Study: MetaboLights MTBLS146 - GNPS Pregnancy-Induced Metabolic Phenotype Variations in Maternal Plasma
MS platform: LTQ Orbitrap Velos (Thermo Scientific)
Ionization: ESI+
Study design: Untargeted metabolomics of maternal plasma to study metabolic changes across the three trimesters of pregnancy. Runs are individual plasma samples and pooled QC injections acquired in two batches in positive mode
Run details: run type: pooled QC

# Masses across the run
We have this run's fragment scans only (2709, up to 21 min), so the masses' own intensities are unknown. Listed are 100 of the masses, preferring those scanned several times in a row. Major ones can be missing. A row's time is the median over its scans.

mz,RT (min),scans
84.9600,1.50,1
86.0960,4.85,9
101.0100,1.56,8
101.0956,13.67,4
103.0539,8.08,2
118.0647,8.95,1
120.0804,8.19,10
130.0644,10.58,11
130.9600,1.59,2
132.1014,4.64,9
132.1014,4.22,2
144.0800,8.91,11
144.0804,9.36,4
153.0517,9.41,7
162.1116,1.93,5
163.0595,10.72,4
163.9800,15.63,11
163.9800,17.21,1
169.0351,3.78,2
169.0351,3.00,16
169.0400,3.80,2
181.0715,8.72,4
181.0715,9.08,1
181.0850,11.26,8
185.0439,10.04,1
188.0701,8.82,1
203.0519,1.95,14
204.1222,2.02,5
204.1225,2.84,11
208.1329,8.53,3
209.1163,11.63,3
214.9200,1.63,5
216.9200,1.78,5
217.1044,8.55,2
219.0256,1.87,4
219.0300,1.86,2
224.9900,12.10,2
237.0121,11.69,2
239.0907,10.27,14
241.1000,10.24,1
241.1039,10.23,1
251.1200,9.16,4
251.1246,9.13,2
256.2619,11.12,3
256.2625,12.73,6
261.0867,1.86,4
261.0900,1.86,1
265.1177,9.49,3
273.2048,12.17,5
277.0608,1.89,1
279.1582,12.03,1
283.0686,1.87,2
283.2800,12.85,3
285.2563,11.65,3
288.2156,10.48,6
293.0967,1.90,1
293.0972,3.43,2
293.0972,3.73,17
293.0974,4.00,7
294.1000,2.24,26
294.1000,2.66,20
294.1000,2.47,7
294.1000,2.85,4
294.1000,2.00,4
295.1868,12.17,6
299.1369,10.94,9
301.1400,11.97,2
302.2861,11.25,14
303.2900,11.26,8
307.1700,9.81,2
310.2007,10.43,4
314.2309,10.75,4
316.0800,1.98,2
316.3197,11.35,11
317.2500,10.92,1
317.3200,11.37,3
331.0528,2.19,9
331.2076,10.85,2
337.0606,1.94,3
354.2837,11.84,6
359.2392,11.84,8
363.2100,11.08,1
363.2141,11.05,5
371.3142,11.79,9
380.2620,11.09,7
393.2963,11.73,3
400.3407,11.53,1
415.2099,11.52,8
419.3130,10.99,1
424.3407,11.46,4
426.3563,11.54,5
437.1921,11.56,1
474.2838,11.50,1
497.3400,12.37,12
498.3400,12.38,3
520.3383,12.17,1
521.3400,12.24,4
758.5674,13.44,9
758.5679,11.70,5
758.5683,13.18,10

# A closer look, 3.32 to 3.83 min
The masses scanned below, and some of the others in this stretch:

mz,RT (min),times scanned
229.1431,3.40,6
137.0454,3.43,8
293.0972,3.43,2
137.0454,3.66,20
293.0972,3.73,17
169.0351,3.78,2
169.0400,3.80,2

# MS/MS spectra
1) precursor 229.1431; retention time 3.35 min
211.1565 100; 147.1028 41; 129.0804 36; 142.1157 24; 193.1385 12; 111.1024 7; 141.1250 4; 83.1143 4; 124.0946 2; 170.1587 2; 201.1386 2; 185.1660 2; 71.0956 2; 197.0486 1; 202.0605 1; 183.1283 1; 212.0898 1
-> The ion is C12H21O4+. A better scan would help confirm this. Some main peaks are unassigned, so the spectrum may be mixed.

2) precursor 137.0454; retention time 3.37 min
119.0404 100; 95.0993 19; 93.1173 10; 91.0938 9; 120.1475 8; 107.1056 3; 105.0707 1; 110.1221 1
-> Ion formula probably C5H5N4O+. A better scan would help confirm this. Some main peaks are unassigned, so the spectrum may be mixed.

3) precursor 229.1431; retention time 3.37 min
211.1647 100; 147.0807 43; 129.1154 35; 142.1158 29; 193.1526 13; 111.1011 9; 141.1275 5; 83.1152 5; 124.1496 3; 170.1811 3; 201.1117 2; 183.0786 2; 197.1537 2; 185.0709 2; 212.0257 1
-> Ion formula probably C12H21O4+. A better scan would help confirm this. Some main peaks are unassigned, so the spectrum may be mixed.

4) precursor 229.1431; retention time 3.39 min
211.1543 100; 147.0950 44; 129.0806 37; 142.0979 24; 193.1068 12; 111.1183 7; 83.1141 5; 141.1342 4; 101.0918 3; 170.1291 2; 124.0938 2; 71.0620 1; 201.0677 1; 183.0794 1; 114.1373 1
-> The ion is C12H21O4+. A better scan would help confirm this. Some main peaks are unassigned, so the spectrum may be mixed.

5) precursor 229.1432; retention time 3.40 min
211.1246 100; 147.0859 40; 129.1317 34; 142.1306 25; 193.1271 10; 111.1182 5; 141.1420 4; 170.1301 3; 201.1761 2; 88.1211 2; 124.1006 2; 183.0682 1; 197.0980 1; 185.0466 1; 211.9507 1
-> Ion formula probably C12H21O4+. A better scan would help confirm this. Some main peaks are unassigned, so the spectrum may be mixed.

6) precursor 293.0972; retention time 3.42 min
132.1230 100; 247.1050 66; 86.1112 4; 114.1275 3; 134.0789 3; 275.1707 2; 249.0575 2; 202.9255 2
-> Likely metal adduct ion. A better scan would help confirm this. (p = 0.80)

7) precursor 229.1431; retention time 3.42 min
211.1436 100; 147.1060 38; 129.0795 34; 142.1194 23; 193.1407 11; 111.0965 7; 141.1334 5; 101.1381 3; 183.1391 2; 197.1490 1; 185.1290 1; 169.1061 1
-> Ion formula probably C12H21O4+. A better scan would help confirm this. Some main peaks are unassigned, so the spectrum may be mixed.

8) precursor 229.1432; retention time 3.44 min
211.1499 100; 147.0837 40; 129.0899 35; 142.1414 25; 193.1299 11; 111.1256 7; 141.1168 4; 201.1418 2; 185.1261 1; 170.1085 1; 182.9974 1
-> Ion formula probably C12H21O4+. A better scan would help confirm this. Some main peaks are unassigned, so the spectrum may be mixed.

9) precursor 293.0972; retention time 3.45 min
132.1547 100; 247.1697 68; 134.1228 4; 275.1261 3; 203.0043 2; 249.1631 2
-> Ion formula probably C10H17N2O8+. This ion alone may not settle the call. Some main peaks are unassigned, so the spectrum may be mixed.

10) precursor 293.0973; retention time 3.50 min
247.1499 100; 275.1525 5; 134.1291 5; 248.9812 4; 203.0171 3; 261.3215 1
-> Ion formula probably C10H17N2O8+. This ion alone may not settle the call. Some main peaks are unassigned, so the spectrum may be mixed.

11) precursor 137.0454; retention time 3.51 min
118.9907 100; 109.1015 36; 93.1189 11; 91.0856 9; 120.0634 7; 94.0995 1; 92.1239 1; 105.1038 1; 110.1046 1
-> Ion formula probably C5H5N4O+. A better scan would help confirm this. Some main peaks are unassigned, so the spectrum may be mixed.

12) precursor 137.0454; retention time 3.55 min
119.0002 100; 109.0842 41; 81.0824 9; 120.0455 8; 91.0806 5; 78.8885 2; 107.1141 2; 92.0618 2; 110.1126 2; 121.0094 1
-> Ion formula probably C5H5N4O+. A better scan would help confirm this. Some main peaks are unassigned, so the spectrum may be mixed.

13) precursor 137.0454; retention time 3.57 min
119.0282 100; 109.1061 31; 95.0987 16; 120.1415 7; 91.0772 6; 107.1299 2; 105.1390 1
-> Ion formula probably C5H5N4O+. A better scan would help confirm this. Some main peaks are unassigned, so the spectrum may be mixed.

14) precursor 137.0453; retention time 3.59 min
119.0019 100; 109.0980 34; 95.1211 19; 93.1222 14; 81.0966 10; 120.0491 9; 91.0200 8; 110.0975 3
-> Ion formula probably C5H5N4O+. A better scan would help confirm this. Some main peaks are unassigned, so the spectrum may be mixed.

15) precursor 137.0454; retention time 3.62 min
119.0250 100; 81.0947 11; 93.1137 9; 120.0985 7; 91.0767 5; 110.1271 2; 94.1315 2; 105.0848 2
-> Ion formula probably C4H9O5+. A better scan would help confirm this. Some main peaks are unassigned, so the spectrum may be mixed.

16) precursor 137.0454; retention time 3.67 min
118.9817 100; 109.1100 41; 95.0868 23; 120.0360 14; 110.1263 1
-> Ion formula probably C4H9O5+. A better scan would help confirm this. Some main peaks are unassigned, so the spectrum may be mixed.

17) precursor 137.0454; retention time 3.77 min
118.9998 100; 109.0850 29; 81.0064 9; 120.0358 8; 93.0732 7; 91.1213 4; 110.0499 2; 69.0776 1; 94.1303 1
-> Ion formula probably C5H5N4O+. A better scan would help confirm this. Some main peaks are unassigned, so the spectrum may be mixed.

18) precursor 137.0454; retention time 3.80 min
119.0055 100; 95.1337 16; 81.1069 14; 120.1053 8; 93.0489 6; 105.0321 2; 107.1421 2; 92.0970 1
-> Ion formula probably C5H5N4O+. A better scan would help confirm this. Some main peaks are unassigned, so the spectrum may be mixed.

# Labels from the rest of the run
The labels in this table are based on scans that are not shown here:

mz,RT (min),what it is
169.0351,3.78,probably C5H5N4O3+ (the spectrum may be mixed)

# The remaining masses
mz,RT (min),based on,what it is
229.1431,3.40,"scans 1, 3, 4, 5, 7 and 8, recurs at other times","probably C12H21O4+ (the spectrum may be mixed) (perhaps background, or a peak's tail)"
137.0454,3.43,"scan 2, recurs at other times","tentatively C5H5N4O+ (the spectrum may be mixed) (perhaps background, or a peak's tail)"
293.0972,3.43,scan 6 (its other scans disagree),probably a metal adduct ion
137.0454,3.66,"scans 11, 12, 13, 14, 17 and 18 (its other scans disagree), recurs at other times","tentatively C5H5N4O+ (the spectrum may be mixed) (perhaps background, or a peak's tail)"
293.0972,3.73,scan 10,tentatively C10H17N2O8+ (the spectrum may be mixed)
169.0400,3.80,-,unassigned